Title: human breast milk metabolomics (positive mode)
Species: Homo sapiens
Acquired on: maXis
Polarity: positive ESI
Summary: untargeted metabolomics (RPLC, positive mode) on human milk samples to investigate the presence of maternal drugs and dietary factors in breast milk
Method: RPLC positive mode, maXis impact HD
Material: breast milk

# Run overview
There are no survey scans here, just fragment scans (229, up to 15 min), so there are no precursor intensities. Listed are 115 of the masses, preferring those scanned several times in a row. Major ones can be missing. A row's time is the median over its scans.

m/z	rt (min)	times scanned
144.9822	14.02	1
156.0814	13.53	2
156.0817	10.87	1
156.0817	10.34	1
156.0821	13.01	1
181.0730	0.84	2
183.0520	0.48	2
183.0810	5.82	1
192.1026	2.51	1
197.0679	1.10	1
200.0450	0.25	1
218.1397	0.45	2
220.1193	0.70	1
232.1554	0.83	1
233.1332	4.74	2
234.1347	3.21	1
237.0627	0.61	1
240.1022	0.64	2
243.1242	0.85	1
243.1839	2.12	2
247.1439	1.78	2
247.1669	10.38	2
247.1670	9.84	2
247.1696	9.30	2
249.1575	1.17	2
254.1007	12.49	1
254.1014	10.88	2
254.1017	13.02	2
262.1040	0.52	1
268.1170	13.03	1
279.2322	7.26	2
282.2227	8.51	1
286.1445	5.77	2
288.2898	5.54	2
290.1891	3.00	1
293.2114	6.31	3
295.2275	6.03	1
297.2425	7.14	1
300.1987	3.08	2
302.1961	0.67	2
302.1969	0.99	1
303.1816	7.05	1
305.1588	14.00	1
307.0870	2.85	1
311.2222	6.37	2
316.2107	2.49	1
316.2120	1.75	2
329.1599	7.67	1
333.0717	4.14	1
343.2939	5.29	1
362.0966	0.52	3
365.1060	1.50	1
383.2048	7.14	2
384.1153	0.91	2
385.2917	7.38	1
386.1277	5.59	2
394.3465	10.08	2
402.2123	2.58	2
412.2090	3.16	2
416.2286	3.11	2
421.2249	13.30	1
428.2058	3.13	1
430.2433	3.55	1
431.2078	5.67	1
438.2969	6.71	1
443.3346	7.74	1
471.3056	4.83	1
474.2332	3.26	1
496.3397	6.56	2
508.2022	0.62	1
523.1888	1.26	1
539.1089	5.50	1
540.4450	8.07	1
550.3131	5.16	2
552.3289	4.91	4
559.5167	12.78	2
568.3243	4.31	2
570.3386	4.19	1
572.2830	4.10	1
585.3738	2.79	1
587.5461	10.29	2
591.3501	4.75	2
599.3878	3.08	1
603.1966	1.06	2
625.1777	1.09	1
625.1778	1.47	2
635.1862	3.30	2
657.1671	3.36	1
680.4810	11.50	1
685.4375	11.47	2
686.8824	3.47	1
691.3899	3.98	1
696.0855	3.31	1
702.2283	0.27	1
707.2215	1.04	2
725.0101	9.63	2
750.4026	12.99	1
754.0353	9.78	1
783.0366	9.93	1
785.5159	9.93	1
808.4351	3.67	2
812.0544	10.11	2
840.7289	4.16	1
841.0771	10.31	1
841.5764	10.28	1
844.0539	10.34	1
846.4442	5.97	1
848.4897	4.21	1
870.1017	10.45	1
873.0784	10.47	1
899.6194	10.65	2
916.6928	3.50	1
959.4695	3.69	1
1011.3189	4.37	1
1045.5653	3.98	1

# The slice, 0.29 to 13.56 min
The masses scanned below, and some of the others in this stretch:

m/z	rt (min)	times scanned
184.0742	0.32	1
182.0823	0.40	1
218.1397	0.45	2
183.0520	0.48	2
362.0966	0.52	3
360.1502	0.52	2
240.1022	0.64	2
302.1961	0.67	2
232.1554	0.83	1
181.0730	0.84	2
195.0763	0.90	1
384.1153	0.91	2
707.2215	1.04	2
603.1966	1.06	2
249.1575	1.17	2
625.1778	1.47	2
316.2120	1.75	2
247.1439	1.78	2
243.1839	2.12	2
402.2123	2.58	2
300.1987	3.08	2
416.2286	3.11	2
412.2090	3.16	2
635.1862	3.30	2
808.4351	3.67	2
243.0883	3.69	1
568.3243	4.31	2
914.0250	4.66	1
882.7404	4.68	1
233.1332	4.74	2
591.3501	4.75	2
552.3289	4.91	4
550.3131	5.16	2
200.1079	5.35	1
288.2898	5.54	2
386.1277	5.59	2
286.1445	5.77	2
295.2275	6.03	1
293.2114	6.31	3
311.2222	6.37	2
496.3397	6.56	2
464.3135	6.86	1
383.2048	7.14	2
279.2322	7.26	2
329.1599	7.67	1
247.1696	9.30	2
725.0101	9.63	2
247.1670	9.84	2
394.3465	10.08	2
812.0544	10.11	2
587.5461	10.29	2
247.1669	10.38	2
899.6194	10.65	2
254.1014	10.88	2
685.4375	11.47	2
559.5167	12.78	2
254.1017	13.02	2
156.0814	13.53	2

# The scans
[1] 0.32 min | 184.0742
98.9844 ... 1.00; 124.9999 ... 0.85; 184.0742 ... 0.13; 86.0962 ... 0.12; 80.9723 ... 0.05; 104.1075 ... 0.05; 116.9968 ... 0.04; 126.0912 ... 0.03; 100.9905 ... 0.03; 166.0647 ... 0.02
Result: Phosphocholine, C[N+](C)(C)CCOP(=O)([O-])O; C5H15NO4P, [M]+. No standard was run.
Ranked candidates for C5H14NO4P [M]+: Phosphocholine, C[N+](C)(C)CCOP(=O)([O-])O 0.93 | none of these 0.07
Annotated peaks: 184.0742 precursor | 124.9999 C2H6O4P+ (C3H9N lost) | 104.1075 C5H14NO+ choline | 98.9844 H4O4P+ (C5H11N lost) | 86.0962 C5H12N+ (H3PO4 lost) | 80.9723 H2O3P+

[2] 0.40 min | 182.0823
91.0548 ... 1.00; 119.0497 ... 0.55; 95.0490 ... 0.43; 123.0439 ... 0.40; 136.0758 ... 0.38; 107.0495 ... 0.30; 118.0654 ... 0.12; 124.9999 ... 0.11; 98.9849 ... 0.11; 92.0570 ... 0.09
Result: [M+H]+ of C9H11NO3. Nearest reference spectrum Tyrosine, C(N)(Cc1ccc(O)cc1)C(=O)O; the fit is partial, so an isomer is as likely.
Annotated peaks: 136.0758 C8H10NO+ (CH2O2 lost) | 123.0439 C7H7O2+ (C2H5NO lost) | 119.0497 C8H7O+ (CH5NO2 lost) | 107.0495 C7H7O+ (C2H5NO2 lost) | 95.0490 C6H7O+ (C3H5NO2 lost) | 91.0548 C7H7+ (C2H5NO3 lost)

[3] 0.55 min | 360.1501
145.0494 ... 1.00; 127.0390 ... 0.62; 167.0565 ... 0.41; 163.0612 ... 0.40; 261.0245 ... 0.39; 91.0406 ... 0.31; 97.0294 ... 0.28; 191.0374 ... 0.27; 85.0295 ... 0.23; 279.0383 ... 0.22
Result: C12H26NO11+; most likely C12H22O11 as [M+NH4]+. No structure assigned. Likely class: Organooxygen compounds.
Annotated peaks: 167.0565 C5H11O6+ | 163.0612 C6H11O5+ | 145.0494 C6H9O4+ | 127.0390 C6H7O3+ | 97.0294 C5H5O2+ | 91.0406 C3H7O3+ | 85.0295 C4H5O2+

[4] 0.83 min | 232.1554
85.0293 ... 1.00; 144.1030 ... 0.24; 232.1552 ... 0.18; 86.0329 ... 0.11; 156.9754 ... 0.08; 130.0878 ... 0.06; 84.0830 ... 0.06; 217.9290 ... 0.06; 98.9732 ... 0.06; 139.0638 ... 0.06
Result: The ion is C11H22NO4+.
Annotated peaks: 232.1552 precursor | 144.1030 C7H14NO2+ (C4H8O2 lost) | 130.0878 C6H12NO2+ | 85.0293 C4H5O2+

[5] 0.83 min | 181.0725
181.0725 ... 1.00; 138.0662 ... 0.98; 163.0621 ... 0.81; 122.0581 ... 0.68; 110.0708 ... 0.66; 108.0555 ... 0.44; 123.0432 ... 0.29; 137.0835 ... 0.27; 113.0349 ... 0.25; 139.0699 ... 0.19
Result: Formula C7H8N4O2, ion [M+H]+. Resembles Theobromine (Cn1cnc2c1c(=O)[nH]c(=O)n2C) but not peak for peak; possibly an isomer. Belongs to Organoheterocyclic compounds > Imidazopyrimidines.
Annotated peaks: 181.0725 precursor | 163.0621 C7H7N4O+ (H2O lost) | 138.0662 C6H8N3O+ (HNCO lost) | 137.0835 C6H9N4+ (CO2 lost) | 113.0349 C4H5N2O2+ (C3H4N2 lost) | 110.0708 C5H8N3+ (C2HNO2 lost) | 108.0555 C5H6N3+ (C2H3NO2 lost)

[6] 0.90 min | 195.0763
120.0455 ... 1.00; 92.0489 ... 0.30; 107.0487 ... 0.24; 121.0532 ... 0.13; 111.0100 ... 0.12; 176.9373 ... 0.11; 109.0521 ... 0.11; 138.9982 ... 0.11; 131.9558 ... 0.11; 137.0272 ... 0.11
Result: [M+H]+ of C9H10N2O3; best candidate, uncertain: 4-Aminohippuric acid, Nc1ccc(C(=O)NCC(=O)O)cc1.
Ranked candidates for C9H10N2O3 [M+H]+: 4-Aminohippuric acid, Nc1ccc(C(=O)NCC(=O)O)cc1 0.58 | Cc1ccnc(C(=O)OC(=O)CN)c1 0.07 | 4-pyridylacetylglycine, O=C(O)CNC(=O)Cc1ccncc1 0.07 | none of these 0.28
Annotated peaks: 120.0455 C7H6NO+ (C2H5NO2 lost) | 107.0487 C7H7O+ (C2H4N2O2 lost) | 92.0489 C6H6N+

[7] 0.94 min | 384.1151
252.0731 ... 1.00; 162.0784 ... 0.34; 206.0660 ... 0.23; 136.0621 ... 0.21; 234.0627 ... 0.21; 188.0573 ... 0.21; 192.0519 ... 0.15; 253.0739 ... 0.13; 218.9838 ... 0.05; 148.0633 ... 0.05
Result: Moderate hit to S-N6-succinyladenosine, O=C(O)CC(Nc1ncnc2c1ncn2C1OC(CO)C(O)C1O)C(=O)O; C14H17N5O8 as [M+H]+. The formula is firmer than the structure.
Annotated peaks: 252.0731 C9H10N5O4+ | 162.0784 C7H8N5+

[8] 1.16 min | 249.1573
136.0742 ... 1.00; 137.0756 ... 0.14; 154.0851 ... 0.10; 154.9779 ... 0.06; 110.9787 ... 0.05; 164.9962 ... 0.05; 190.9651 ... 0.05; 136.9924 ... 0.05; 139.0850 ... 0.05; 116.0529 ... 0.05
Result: The ion is C12H22N2NaO2+. This ion alone may not settle the call.
Annotated peaks: 139.0850 C5H12N2NaO+ | 136.0742 C6H11NNaO+

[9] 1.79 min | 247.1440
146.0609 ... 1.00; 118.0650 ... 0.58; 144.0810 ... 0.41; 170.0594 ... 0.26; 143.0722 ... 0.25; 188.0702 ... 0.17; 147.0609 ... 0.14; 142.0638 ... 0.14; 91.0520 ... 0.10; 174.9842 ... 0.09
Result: The ion is C14H19N2O2+. Likely class: Carboxylic acids and derivatives.
Annotated peaks: 188.0702 C11H10NO2+ (C3H9N lost) | 170.0594 C11H8NO+ | 146.0609 C9H8NO+ | 144.0810 C10H10N+ | 142.0638 C10H8N+ | 118.0650 C8H8N+ | 91.0520 C2H7N2O2+

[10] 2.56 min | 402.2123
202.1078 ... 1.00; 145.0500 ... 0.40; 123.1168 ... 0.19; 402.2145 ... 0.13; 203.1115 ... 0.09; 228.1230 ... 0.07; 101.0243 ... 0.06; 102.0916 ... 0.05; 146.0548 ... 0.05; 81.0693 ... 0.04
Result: C19H32NO8+; most likely C19H31NO8 as [M+H]+. No structure assigned. Likely class: Carboxylic acids and derivatives.
Ranked candidates for C19H31NO8 [M+H]+: CC1(C)CC(OC(=O)CCC(=O)O)CC(C)(C)N1CCOC(=O)CCC(=O)O (in silico) 0.22 | none of these 0.78
Annotated peaks: 402.2145 precursor | 228.1230 C11H18NO4+ | 202.1078 C9H16NO4+ | 145.0500 C6H9O4+ | 123.1168 C9H15+ | 102.0916 C5H12NO+ | 101.0243 C4H5O3+

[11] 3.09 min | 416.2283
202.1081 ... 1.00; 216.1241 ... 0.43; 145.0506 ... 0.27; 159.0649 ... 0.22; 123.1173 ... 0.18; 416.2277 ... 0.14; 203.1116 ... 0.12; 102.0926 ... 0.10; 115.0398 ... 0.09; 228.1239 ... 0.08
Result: C20H34NO8+; most likely C20H33NO8 as [M+H]+. No structure assigned.
Ranked candidates for C20H33NO8 [M+H]+: COC(=O)CCC(=O)OC1CC(C)(C)N(CCOC(=O)CCC(=O)O)C(C)(C)C1 (in silico) 0.21 | none of these 0.79
Annotated peaks: 416.2277 precursor | 228.1239 C11H18NO4+ | 216.1241 C10H18NO4+ | 202.1081 C9H16NO4+ | 159.0649 C7H11O4+ | 145.0506 C6H9O4+ | 123.1173 C9H15+ | 115.0398 C5H7O3+ | 102.0926 C5H12NO+

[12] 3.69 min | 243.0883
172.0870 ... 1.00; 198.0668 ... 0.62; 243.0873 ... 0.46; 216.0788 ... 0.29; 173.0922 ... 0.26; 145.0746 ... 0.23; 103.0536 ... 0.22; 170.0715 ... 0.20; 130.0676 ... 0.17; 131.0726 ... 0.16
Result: Tentative: lumichrome (C12H10N4O2, [M+H]+), Cc1cc2nc3nc(O)nc(O)c3nc2cc1C, or a close isomer.
Annotated peaks: 243.0873 precursor | 216.0788 C11H10N3O2+ (HCN lost) | 198.0668 C11H8N3O+ (CH3NO lost) | 172.0870 C10H10N3+ (C2HNO2 lost) | 170.0715 C10H8N3+ (C2H3NO2 lost) | 103.0536 C8H7+

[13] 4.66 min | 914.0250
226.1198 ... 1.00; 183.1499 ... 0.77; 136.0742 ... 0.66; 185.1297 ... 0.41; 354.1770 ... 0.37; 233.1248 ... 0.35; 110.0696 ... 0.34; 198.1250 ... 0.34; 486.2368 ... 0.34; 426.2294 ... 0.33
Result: Unassigned.

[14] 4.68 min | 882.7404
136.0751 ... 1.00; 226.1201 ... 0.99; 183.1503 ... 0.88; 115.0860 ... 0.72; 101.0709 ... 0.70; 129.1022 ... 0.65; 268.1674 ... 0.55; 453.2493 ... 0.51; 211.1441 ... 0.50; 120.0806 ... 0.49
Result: By mass alone: 115.0860 C5H11N2O+, 101.0709 C4H9N2O+.

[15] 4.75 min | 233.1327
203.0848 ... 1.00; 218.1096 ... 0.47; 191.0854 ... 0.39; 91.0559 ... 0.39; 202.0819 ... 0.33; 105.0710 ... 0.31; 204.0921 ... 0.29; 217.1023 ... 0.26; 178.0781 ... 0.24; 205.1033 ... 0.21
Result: The ion is C18H17+.
Annotated peaks: 217.1023 C17H13+ (CH4 lost) | 205.1033 C16H13+ (C2H4 lost) | 203.0848 C16H11+ (C2H6 lost) | 191.0854 C15H11+ (C3H6 lost) | 105.0710 C8H9+ | 91.0559 C7H7+

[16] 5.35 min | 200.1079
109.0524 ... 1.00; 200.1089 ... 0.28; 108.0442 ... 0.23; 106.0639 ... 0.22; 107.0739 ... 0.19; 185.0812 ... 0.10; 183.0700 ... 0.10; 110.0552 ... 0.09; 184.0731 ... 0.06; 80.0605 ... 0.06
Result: C13H14NO+; most likely C13H13NO as [M+H]+. No structure assigned. Likely class: Benzene and substituted derivatives.
Annotated peaks: 200.1089 precursor | 108.0442 C6H6NO+ (C7H8 lost) | 106.0639 C7H8N+ (C6H6O lost)

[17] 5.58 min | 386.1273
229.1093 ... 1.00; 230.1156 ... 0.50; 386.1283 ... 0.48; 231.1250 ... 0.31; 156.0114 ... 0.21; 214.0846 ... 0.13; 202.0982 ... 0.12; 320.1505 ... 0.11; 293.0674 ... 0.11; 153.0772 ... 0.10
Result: C18H20N5O3S+; most likely C18H19N5O3S as [M+H]+. No structure assigned.
Ranked candidates for C18H19N5O3S [M+H]+: Nc1ccc(S(=O)(=O)Nc2nc3ccccc3nc2N2CCOCC2)cc1 0.11 | none of these 0.89
Annotated peaks: 386.1283 precursor | 320.1505 C18H18N5O+ (H2O2S lost) | 293.0674 C15H9N4O3+ | 231.1250 C12H15N4O+ | 229.1093 C12H13N4O+ | 202.0982 C11H12N3O+ | 156.0114 C6H6NO2S+ | 153.0772 C6H9N4O+

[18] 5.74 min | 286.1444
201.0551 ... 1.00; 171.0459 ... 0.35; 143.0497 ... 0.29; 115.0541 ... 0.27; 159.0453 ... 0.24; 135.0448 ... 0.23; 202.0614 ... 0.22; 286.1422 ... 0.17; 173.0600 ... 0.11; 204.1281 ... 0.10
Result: The ion is C17H20NO3+. Likely class: Benzodioxoles.
Annotated peaks: 286.1422 precursor | 201.0551 C12H9O3+ (C5H11N lost) | 173.0600 C11H9O2+ | 171.0459 C11H7O2+ | 159.0453 C10H7O2+ | 143.0497 C10H7O+ | 135.0448 C8H7O2+ | 115.0541 C9H7+

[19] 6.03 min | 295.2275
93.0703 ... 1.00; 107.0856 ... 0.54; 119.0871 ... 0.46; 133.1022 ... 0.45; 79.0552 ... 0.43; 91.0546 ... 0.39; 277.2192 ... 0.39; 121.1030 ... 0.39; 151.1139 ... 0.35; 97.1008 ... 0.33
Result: The ion is C18H31O3+.
Annotated peaks: 277.2192 C18H29O2+ (H2O lost) | 133.1022 C10H13+ | 121.1030 C9H13+ | 119.0871 C9H11+ | 107.0856 C8H11+ | 97.1008 C7H13+ | 93.0703 C7H9+ | 91.0546 C7H7+ | 79.0552 C6H7+

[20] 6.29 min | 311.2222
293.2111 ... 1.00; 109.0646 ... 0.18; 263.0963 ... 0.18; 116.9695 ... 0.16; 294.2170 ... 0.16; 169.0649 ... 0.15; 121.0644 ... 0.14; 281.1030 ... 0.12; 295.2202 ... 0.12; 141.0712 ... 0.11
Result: The ion is C18H31O4+.
Annotated peaks: 293.2111 C18H29O3+ (H2O lost) | 141.0712 C11H9+ | 121.0644 C8H9O+ | 109.0646 C7H9O+

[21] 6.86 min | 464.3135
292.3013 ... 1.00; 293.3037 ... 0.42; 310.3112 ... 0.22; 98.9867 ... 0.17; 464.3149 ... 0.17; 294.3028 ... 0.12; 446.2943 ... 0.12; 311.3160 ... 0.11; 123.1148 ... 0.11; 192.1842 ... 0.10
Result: The ion is C23H47NO6P+. Likely class: Glycerophospholipids.
Annotated peaks: 464.3149 precursor | 310.3112 C20H40NO+ | 292.3013 C20H38N+

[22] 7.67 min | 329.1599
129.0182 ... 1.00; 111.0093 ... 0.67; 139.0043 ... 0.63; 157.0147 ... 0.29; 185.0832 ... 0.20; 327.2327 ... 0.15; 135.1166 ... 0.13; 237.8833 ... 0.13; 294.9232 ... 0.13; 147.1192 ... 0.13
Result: Best ion formula, uncertain: C16H25O7+.
Annotated peaks: 185.0832 C9H13O4+ | 157.0147 C6H5O5+ | 135.1166 C10H15+ | 129.0182 C5H5O4+ | 111.0093 C5H3O3+

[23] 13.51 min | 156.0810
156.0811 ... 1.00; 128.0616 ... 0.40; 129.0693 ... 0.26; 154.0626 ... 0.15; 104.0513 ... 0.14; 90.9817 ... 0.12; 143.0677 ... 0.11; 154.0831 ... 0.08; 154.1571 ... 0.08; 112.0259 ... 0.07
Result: C11H10N+; most likely C11H9N as [M+H]+. No structure assigned.
Ranked candidates for C11H9N [M+H]+: 4-phenylpyridine, c1ccc(-c2ccncc2)cc1 0.41 | 1-methyl-1H-indene-2-carbonitrile, CC1C(C#N)=Cc2ccccc21 0.05 | none of these 0.54
Annotated peaks: 156.0811 precursor | 129.0693 C10H9+ (HCN lost) | 104.0513 C7H6N+ (C4H4 lost)

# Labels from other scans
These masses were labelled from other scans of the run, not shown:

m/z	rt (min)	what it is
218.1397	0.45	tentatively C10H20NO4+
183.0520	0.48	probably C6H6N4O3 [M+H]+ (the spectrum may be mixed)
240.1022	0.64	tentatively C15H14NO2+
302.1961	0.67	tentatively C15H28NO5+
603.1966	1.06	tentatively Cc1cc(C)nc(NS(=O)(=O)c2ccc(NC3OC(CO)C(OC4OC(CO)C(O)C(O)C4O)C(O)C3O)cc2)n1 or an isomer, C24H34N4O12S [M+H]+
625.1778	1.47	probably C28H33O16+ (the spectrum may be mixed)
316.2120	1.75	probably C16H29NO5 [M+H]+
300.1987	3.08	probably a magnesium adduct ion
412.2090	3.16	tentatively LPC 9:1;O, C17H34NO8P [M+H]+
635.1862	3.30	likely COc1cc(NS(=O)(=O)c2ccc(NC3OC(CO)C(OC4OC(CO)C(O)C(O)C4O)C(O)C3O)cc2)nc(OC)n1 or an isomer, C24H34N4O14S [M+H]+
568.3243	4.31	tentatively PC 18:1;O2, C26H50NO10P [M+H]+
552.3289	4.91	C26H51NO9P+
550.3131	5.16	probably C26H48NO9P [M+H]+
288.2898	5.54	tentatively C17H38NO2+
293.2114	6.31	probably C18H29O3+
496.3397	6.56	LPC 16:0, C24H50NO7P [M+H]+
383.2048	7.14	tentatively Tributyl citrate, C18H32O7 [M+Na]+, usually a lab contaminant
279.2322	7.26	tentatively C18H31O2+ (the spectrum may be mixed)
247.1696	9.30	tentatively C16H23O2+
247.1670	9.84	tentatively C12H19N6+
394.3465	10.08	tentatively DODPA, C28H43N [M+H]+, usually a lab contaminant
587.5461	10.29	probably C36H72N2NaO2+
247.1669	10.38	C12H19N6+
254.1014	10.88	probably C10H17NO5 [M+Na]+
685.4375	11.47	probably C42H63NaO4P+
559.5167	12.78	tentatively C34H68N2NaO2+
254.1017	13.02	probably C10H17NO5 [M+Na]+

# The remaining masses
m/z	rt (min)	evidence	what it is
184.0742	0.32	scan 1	Phosphocholine, C5H15NO4P [M]+
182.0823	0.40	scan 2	tentatively Tyrosine or an isomer, C9H11NO3 [M+H]+
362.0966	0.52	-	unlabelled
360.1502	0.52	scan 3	probably C12H22O11 [M+NH4]+
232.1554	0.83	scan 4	C11H22NO4+
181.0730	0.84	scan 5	tentatively Theobromine or an isomer, C7H8N4O2 [M+H]+
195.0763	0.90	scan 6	tentatively 4-Aminohippuric acid, C9H10N2O3 [M+H]+
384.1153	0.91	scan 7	tentatively S-N6-succinyladenosine or an isomer, C14H17N5O8 [M+H]+
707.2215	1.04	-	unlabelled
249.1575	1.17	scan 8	probably C12H22N2NaO2+
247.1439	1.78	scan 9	C14H19N2O2+
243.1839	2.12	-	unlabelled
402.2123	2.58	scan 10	probably C19H31NO8 [M+H]+
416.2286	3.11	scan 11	probably C20H33NO8 [M+H]+
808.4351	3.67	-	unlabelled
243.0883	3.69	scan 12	tentatively lumichrome or an isomer, C12H10N4O2 [M+H]+
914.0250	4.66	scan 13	unlabelled
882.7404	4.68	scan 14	unlabelled
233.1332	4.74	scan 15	C18H17+
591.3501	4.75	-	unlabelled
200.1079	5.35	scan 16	probably C13H13NO [M+H]+
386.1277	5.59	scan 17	probably C18H19N5O3S [M+H]+
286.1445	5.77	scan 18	C17H20NO3+
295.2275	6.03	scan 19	C18H31O3+
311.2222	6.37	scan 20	C18H31O4+
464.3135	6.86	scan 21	C23H47NO6P+
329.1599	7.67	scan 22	tentatively C16H25O7+
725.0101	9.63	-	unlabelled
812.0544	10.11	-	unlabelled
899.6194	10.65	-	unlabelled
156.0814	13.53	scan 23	probably C11H9N [M+H]+